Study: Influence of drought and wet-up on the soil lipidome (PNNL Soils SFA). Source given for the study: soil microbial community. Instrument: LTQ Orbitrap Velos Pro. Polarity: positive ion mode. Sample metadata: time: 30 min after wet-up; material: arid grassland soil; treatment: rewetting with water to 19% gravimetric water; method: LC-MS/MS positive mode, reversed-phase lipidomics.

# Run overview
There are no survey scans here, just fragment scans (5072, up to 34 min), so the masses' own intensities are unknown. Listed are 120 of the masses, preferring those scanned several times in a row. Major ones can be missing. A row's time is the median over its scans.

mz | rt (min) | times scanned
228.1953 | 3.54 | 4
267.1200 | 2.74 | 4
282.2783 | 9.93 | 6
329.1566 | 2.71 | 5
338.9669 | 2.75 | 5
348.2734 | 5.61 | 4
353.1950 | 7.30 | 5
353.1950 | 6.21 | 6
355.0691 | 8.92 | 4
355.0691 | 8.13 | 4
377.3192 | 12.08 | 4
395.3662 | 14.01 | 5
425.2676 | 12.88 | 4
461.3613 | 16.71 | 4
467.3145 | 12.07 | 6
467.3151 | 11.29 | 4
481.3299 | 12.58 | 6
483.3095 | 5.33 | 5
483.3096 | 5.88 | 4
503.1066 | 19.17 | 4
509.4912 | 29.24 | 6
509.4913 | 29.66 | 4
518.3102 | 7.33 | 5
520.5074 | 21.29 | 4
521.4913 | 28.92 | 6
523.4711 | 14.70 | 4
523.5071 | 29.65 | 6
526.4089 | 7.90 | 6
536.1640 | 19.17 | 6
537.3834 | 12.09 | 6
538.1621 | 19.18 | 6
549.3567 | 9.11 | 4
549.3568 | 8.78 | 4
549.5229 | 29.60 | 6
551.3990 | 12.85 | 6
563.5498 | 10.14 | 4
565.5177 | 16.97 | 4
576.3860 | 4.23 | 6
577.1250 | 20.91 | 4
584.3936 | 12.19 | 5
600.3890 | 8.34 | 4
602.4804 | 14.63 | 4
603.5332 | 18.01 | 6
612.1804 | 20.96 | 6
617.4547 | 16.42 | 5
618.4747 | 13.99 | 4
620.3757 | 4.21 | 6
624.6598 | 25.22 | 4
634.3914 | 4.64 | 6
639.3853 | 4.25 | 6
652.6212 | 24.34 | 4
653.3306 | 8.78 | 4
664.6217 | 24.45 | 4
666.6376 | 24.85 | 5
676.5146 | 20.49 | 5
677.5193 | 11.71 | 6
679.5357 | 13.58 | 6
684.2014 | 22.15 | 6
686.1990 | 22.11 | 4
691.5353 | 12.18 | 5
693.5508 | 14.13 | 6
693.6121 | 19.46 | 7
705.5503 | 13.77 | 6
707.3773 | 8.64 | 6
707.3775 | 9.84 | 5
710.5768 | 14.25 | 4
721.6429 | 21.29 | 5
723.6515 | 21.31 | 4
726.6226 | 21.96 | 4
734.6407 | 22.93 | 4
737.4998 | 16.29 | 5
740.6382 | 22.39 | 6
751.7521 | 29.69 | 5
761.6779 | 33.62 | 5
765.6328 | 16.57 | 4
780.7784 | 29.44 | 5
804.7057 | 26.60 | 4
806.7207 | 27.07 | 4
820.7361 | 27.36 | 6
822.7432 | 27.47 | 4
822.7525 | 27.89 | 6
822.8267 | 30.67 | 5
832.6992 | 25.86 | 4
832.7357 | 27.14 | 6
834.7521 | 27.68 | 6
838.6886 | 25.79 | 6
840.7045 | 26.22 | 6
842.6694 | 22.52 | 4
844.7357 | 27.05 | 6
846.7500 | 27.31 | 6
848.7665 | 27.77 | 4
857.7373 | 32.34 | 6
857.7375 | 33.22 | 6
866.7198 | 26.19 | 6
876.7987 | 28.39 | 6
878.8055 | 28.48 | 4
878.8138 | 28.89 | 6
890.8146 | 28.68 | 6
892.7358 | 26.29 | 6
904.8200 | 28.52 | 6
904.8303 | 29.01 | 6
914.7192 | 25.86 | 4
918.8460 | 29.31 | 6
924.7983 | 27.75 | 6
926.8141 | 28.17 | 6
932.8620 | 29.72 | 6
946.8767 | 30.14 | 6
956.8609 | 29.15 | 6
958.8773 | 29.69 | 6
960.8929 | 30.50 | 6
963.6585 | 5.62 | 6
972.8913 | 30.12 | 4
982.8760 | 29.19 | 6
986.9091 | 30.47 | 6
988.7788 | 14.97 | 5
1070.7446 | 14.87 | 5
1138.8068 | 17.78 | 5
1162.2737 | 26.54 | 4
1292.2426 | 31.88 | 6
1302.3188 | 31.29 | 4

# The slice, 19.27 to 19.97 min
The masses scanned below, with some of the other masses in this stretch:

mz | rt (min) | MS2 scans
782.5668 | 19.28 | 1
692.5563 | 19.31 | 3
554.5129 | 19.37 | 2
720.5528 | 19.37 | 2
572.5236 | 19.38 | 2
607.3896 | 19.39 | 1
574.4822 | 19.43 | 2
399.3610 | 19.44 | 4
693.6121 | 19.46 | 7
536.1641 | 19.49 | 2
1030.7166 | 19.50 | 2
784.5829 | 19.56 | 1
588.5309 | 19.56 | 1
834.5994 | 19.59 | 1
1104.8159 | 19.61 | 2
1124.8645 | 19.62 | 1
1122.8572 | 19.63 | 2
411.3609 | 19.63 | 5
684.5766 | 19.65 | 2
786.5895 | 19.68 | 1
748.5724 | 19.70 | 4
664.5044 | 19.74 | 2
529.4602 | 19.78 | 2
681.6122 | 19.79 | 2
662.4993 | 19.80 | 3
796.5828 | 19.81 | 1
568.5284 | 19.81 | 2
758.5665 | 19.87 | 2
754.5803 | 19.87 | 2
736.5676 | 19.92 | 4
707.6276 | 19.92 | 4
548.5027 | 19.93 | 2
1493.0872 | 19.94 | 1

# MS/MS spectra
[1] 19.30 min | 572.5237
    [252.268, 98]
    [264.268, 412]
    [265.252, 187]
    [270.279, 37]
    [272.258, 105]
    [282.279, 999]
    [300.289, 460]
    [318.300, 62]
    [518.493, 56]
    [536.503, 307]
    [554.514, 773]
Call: Tentatively the lipid Cer 34:0;O4 (C34H69NO5, [M+H]+).
Fragment ions:
- 554.514 C34H68NO4+ loss of H2O
- 536.503 C34H66NO3+ loss of 2 H2O
- 518.493 C34H64NO2+ loss of 3 H2O
- 318.300 C18H40NO3+
- 300.289 C18H38NO2+
- 282.279 C18H36NO+
- 272.258 C16H34NO2+
- 265.252 C18H33O+
- 264.268 C18H34N+
- 252.268 C17H34N+

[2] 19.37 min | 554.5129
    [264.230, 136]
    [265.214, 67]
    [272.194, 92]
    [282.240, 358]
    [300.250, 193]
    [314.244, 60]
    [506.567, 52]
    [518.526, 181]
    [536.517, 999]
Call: Appears at about the same time as scan 1, and the two masses fit one molecule, C34H69NO5, as [M+H]+ there and [M+H-H2O]+ here. The ion is then C34H68NO4+.

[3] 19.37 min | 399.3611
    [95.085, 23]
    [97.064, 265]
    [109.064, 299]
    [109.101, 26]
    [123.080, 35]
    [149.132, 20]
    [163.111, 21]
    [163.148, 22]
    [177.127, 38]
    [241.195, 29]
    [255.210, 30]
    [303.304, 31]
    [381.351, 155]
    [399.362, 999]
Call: Tentatively campest-4-en-3-one, CC(C)C(C)CCC(C)C1CCC2C3CCC4=CC(=O)CCC4(C)C3CCC12C (C28H46O, [M+H]+). Class: Steroids and steroid derivatives.
Fragment ions:
- 399.362 C28H47O+ (precursor)
- 381.351 C28H45+ loss of H2O
- 303.304 C22H39+ loss of C6H8O
- 255.210 C19H27+
- 241.195 C18H25+
- 177.127 C12H17O+
- 163.148 C12H19+
- 163.111 C11H15O+
- 149.132 C11H17+
- 123.080 C8H11O+
- 109.101 C8H13+
- 109.064 C7H9O+
- 97.064 C6H9O+
- 95.085 C7H11+
Possible structures for C28H46O [M+H]+ (probability):
- campest-4-en-3-one, CC(C)C(C)CCC(C)C1CCC2C3CCC4=CC(=O)CCC4(C)C3CCC12C 0.67
- CCC(C)CCCC(C)C1CCC2C3CCC4=CC(=O)CCC4(C)C3CCC12C 0.03
- none of these 0.30

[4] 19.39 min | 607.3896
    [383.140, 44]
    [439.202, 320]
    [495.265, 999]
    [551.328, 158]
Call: C38H56O4P+; most likely C38H55O4P as [M+H]+. No structure assigned. Class: Organic phosphoric acids and derivatives.
Fragment ions:
- 551.328 C34H48O4P+ loss of C4H8
- 495.265 C30H40O4P+
- 439.202 C26H32O4P+
- 383.140 C22H24O4P+
Possible structures for C38H55O4P [M+H]+ (probability):
- CC(C)(C)c1ccc(OP(=O)(Oc2ccc(C(C)(C)C)cc2C(C)(C)C)Oc2ccc(C(C)(C)C)cc2C(C)(C)C)cc1 (in silico) 0.16
- (2-tert-butylphenyl) bis(2,4-ditert-butylphenyl) phosphate, CC(C)(C)c1ccc(OP(=O)(Oc2ccccc2C(C)(C)C)Oc2ccc(C(C)(C)C)cc2C(C)(C)C)c(C(C)(C)C)c1 0.04
- none of these 0.80

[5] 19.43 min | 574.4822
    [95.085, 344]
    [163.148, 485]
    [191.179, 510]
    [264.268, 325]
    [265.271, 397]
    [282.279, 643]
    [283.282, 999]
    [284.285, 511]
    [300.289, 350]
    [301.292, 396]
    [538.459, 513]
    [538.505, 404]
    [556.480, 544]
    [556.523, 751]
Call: C36H64NO4+; most likely C36H63NO4 as [M+H]+. No structure assigned. Class: Prenol lipids.
Fragment ions:
- 538.459 C36H60NO2+ loss of 2 H2O
- 300.289 C18H38NO2+
- 282.279 C18H36NO+
- 264.268 C18H34N+
- 191.179 C14H23+
- 163.148 C12H19+
- 95.085 C7H11+
Possible structures for C36H63NO4 [M+H]+ (probability):
- CC(CCC(O)C(O)C(O)CNC=O)C1CCC2(C)C1CCC1(C)C2CCC2C3(C)CCCC(C)(C)C3CCC21C (in silico) 0.12
- CC(CCC(O)C(O)C(CN)OC=O)C1CCC2(C)C1CCC1(C)C2CCC2C3(C)CCCC(C)(C)C3CCC21C 0.05
- none of these 0.83

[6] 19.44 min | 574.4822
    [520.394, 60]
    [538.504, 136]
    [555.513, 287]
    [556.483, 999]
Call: Ion formula probably C36H64NO4+. A better scan would help confirm this. Some main peaks are unassigned, so the spectrum may be mixed.

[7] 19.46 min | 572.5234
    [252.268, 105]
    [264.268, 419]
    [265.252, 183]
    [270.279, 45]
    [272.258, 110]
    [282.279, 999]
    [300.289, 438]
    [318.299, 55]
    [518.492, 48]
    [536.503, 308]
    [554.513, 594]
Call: Tentatively the lipid Cer 34:0;O4 (C34H69NO5, [M+H]+).
Fragment ions:
- 554.513 C34H68NO4+ loss of H2O
- 536.503 C34H66NO3+ loss of 2 H2O
- 518.492 C34H64NO2+ loss of 3 H2O
- 318.299 C18H40NO3+
- 300.289 C18H38NO2+
- 282.279 C18H36NO+
- 272.258 C16H34NO2+
- 270.279 C17H36NO+
- 265.252 C18H33O+
- 264.268 C18H34N+
- 252.268 C17H34N+

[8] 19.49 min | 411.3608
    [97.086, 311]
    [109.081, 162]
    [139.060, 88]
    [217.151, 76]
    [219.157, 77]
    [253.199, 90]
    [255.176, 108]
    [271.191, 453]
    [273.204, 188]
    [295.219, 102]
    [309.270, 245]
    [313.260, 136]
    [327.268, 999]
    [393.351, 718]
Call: C29H47O+; most likely C29H46O as [M+H]+. No structure assigned.
Fragment ions:
- 393.351 C29H45+ loss of H2O
- 327.268 C23H35O+ loss of C6H12
Possible structures for C29H46O [M+H]+ (probability):
- 4alpha-methyl-5alpha-ergosta-8,14,24(28)-trien-3beta-ol, C=C(CCC(C)C1CC=C2C3=C(CCC21C)C1(C)CCC(O)C(C)C1CC3)C(C)C 0.22
- 4,4-Dimethylcholesta-8,14,24-trienol, CC(C)=CCCC(C)C1CC=C2C3=C(CCC21C)C1(C)CCC(O)C(C)(C)C1CC3 0.13
- none of these 0.65

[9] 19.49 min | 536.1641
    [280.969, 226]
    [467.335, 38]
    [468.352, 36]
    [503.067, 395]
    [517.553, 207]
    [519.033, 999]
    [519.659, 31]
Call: Likely siloxane background ion. A better scan would help confirm this.

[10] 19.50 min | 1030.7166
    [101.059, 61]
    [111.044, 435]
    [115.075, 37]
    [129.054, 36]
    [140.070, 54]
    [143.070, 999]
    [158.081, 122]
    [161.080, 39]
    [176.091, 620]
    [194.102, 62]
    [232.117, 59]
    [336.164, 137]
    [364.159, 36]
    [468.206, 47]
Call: By mass alone: 158.081 C7H12NO3+, 143.070 C7H11O3+, 140.070 C7H10NO2+, 111.044 C6H7O2+, 101.059 C5H9O2+.

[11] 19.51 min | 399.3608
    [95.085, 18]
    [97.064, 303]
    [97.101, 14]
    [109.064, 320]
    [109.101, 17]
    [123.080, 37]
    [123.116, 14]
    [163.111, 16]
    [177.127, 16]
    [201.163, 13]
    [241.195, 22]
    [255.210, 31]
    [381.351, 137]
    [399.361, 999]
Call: Tentatively campest-4-en-3-one, CC(C)C(C)CCC(C)C1CCC2C3CCC4=CC(=O)CCC4(C)C3CCC12C (C28H46O, [M+H]+). Class: Steroids and steroid derivatives.
Fragment ions:
- 399.361 C28H47O+ (precursor)
- 381.351 C28H45+ loss of H2O
- 255.210 C19H27+
- 241.195 C18H25+
- 201.163 C15H21+
- 177.127 C12H17O+
- 163.111 C11H15O+
- 123.116 C9H15+
- 123.080 C8H11O+
- 109.101 C8H13+
- 109.064 C7H9O+
- 97.101 C7H13+
- 97.064 C6H9O+
- 95.085 C7H11+
Possible structures for C28H46O [M+H]+ (probability):
- campest-4-en-3-one, CC(C)C(C)CCC(C)C1CCC2C3CCC4=CC(=O)CCC4(C)C3CCC12C 0.68
- CCC(C)CCCC(C)C1CCC2C3CCC4=CC(=O)CCC4(C)C3CCC12C 0.03
- none of these 0.29

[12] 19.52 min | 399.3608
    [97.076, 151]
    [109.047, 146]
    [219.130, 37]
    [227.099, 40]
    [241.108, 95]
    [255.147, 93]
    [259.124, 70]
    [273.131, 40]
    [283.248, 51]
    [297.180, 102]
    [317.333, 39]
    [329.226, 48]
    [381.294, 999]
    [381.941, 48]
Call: Composition C28H47O+; not identified further. A better scan would help confirm this. Some main peaks are unassigned, so the spectrum may be mixed.

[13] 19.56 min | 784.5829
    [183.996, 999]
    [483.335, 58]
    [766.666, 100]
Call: Ion formula probably C44H83NO8P+. A better scan would help confirm this.

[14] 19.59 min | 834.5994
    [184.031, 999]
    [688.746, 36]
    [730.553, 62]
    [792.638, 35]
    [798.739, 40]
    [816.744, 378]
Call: Tentatively the lipid PC 40:6 (C48H84NO8P, [M+H]+). A better scan would help confirm this.
Fragment ions:
- 730.553 C44H77NO5P+

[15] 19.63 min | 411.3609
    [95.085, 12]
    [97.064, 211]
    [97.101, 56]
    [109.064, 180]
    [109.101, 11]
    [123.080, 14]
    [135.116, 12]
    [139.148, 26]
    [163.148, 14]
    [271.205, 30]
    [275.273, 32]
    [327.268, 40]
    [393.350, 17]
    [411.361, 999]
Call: C29H47O+; most likely C29H46O as [M+H]+. No structure assigned. Class: Steroids and steroid derivatives.
Fragment ions:
- 411.361 C29H47O+ (precursor)
- 393.350 C29H45+ loss of H2O
- 327.268 C23H35O+ loss of C6H12
- 275.273 C20H35+
- 271.205 C19H27O+
- 163.148 C12H19+
- 139.148 C10H19+
- 135.116 C10H15+
- 123.080 C8H11O+
- 109.101 C8H13+
- 109.064 C7H9O+
- 97.101 C7H13+
- 97.064 C6H9O+
- 95.085 C7H11+
Possible structures for C29H46O [M+H]+ (probability):
- Stigmasta-4,22-dien-3-one, CCC(C=CC(C)C1CCC2C3CCC4=CC(=O)CCC4(C)C3CCC12C)C(C)C 0.43
- C=C(C)C(C)(C)CCC(C)C1CCC2C3CCC4=CC(=O)CCC4(C)C3CCC12C 0.04
- CCC(=CCC(C)C)C(C)C1CCC2C3CCC4=CC(=O)CCC4(C)C3CCC12C 0.03
- none of these 0.50

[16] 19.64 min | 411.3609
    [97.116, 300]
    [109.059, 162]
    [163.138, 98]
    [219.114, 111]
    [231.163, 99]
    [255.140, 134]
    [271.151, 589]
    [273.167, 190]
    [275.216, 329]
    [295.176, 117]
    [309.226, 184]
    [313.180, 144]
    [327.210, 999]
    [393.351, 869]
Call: Ion formula probably C29H47O+. Some main peaks are unassigned, so the spectrum may be mixed.

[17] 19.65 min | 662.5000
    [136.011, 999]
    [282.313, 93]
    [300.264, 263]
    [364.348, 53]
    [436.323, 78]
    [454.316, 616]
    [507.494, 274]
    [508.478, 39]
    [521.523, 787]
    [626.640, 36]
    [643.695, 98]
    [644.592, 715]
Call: Likely inorganic or metal-containing ion. A better scan would help confirm this.

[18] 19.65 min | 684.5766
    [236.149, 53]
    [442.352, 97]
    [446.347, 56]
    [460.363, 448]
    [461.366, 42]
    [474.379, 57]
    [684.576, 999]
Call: Lipid: DGTS 30:0 (C40H77NO7, [M+H]+).
Fragment ions:
- 684.576 C40H78NO7+ (precursor)
- 474.379 C26H52NO6+
- 460.363 C25H50NO6+
- 446.347 C24H48NO6+
- 442.352 C25H48NO5+
- 236.149 C10H22NO5+

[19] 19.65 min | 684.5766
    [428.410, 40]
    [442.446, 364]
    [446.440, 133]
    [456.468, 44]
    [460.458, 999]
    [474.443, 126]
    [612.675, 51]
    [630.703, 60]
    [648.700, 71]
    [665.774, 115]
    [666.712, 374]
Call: Composition C40H78NO7+; not identified further. A better scan would help confirm this.

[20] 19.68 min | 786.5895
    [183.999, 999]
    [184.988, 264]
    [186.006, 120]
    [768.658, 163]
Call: Ion formula probably C44H83NO8P+. What was isolated is the M+2 isotope of that ion.

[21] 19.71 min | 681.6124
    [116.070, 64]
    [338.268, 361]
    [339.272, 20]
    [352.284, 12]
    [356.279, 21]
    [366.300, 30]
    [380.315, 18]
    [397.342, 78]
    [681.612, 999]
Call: Ion formula probably C41H81N2O5+.
Fragment ions:
- 681.612 C41H81N2O5+ (precursor)
- 397.342 C23H45N2O3+
- 380.315 C23H42NO3+
- 366.300 C22H40NO3+
- 356.279 C20H38NO4+
- 338.268 C20H36NO3+
- 116.070 C5H10NO2+
Possible structures for C41H80N2O5 [M+H]+ (probability):
- CCCCCCCCCCCCCCCCCC(=O)OC(CCCCCCCCC)CCCCCCCC(=O)NC(CCCN)C(=O)O 0.24
- CCCCCCCCCCCCCCCCCC(=O)OC(CCCCCCCCCCCCCCC)CC(=O)NC(CCCN)C(=O)O 0.11
- 5-amino-2-(9-hexadecanoyloxyicosanoylamino)pentanoic acid, CCCCCCCCCCCCCCCC(=O)OC(CCCCCCCCCCC)CCCCCCCC(=O)NC(CCCN)C(=O)O 0.06
- none of these 0.59

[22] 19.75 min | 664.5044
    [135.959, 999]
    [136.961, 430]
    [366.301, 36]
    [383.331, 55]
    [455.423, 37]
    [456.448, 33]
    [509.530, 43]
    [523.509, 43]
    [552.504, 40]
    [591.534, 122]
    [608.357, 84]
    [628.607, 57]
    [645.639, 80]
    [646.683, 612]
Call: Likely inorganic or metal-containing ion.

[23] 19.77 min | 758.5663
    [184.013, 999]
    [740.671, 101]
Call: Ion formula probably C42H81NO8P+.

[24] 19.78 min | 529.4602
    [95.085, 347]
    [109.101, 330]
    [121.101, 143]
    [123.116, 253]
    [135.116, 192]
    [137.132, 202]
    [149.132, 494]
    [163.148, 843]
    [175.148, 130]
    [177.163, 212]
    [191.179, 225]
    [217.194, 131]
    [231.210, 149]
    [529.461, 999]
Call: C35H61O3+; most likely C35H60O3 as [M+H]+. No structure assigned. Class: Prenol lipids.
Fragment ions:
- 529.461 C35H61O3+ (precursor)
- 231.210 C17H27+
- 217.194 C16H25+
- 191.179 C14H23+
- 177.163 C13H21+
- 175.148 C13H19+
- 163.148 C12H19+
- 149.132 C11H17+
- 137.132 C10H17+
- 135.116 C10H15+
- 123.116 C9H15+
- 121.101 C9H13+
- 109.101 C8H13+
- 95.085 C7H11+

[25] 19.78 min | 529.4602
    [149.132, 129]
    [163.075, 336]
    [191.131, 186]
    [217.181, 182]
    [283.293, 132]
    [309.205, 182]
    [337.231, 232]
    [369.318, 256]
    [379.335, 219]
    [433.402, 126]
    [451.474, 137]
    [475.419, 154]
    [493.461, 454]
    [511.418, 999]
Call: Composition C35H61O3+; not identified further. A better scan would help confirm this. Some main peaks are unassigned, so the spectrum may be mixed.

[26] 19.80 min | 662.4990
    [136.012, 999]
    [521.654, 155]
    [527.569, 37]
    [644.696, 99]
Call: Likely inorganic or metal-containing ion. A better scan would help confirm this.

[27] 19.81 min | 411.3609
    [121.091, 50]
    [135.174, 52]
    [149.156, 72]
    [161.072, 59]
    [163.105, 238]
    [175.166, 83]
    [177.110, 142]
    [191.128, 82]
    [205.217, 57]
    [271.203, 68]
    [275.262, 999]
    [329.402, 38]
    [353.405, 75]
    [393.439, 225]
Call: Composition C29H47O+; not identified further. A better scan would help confirm this. Some main peaks are unassigned, so the spectrum may be mixed.

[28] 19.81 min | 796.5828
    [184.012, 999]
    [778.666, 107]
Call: Ion formula probably C45H83NO8P+. Class: Glycerophospholipids.

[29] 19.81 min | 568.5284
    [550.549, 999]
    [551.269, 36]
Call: Ion formula probably C35H70NO4+. Some main peaks are unassigned, so the spectrum may be mixed.

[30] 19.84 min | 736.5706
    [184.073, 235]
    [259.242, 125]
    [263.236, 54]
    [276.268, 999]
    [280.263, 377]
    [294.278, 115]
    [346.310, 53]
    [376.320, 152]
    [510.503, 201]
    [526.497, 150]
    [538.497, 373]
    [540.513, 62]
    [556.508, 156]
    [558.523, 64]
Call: C43H78NO8+; most likely C43H77NO8 as [M+H]+. No structure assigned.
Fragment ions:
- 558.523 C37H68NO2+
- 556.508 C37H66NO2+
- 540.513 C37H66NO+
- 538.497 C37H64NO+
- 526.497 C36H64NO+
- 510.503 C36H64N+
- 376.320 C24H42NO2+
- 346.310 C23H40NO+
- 294.278 C19H36NO+
- 280.263 C18H34NO+
- 276.268 C19H34N+
- 263.236 C18H31O+
- 259.242 C19H31+

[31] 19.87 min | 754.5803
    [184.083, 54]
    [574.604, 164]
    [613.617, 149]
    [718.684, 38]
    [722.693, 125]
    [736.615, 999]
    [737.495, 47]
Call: Ion formula probably C43H80NO9+. Another ion of the same compound would help confirm this. Some main peaks are unassigned, so the spectrum may be mixed.

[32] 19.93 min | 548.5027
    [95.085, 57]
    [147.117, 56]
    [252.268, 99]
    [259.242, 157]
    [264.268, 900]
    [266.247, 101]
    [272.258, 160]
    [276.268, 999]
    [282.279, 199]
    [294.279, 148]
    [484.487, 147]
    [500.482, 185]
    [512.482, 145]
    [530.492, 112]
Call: Level 3: Cer 35:3;O2 | C35H65NO3 | [M+H]+. Sum composition; the individual chains are not resolved.
Fragment ions:
- 530.492 C35H64NO2+ loss of H2O
- 512.482 C35H62NO+ loss of 2 H2O
- 500.482 C34H62NO+ loss of CH4O2
- 484.487 C34H62N+ loss of CH2O2 + H2O
- 294.279 C19H36NO+
- 282.279 C18H36NO+
- 276.268 C19H34N+
- 272.258 C16H34NO2+
- 266.247 C17H32NO+
- 264.268 C18H34N+
- 259.242 C19H31+
- 252.268 C17H34N+
- 147.117 C11H15+
- 95.085 C7H11+

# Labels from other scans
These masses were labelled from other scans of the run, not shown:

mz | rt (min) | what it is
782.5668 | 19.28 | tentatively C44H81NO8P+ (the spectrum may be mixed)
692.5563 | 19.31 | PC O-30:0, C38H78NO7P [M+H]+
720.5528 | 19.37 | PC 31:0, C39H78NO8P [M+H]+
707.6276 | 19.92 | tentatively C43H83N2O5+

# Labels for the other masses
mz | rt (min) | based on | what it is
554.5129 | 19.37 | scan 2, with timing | probably [M+H-H2O]+ of the molecule that gives 572.5236 (tentatively Cer 34:0;O4)
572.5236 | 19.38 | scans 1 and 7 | tentatively Cer 34:0;O4, C34H69NO5 [M+H]+
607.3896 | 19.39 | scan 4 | probably C38H55O4P [M+H]+
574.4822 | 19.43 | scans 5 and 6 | probably C36H63NO4 [M+H]+
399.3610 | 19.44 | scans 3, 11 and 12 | tentatively campest-4-en-3-one, C28H46O [M+H]+
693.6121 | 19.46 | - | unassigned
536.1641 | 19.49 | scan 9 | probably a siloxane background ion
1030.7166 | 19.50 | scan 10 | unassigned
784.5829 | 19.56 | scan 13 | tentatively C44H83NO8P+
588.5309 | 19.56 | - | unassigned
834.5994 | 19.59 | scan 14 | tentatively PC 40:6, C48H84NO8P [M+H]+
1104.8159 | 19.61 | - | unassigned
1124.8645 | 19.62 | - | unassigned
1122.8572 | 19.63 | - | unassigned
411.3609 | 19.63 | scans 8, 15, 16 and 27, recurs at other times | probably C29H46O [M+H]+ (perhaps background, or a peak's tail)
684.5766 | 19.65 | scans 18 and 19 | DGTS 30:0, C40H77NO7 [M+H]+
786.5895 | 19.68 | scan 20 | perhaps an isotope peak of C44H83NO8P+
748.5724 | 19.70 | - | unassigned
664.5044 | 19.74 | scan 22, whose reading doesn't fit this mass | unassigned
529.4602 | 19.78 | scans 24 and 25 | probably C35H60O3 [M+H]+
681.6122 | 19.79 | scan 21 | tentatively C41H81N2O5+
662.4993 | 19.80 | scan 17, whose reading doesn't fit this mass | unassigned
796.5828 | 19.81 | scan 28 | tentatively C45H83NO8P+
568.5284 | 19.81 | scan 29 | tentatively C35H70NO4+ (the spectrum may be mixed)
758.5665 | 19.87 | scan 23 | tentatively C42H81NO8P+
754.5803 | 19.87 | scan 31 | tentatively C43H80NO9+ (the spectrum may be mixed)
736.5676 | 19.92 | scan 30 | probably C43H77NO8 [M+H]+
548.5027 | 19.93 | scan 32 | Cer 35:3;O2, C35H65NO3 [M+H]+
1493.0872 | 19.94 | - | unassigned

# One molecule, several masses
- At 19.38 min, 2 masses probably come from one molecule, tentatively Cer 34:0;O4 (C34H69NO5): 572.5236 [M+H]+ and 554.5129 [M+H-H2O]+.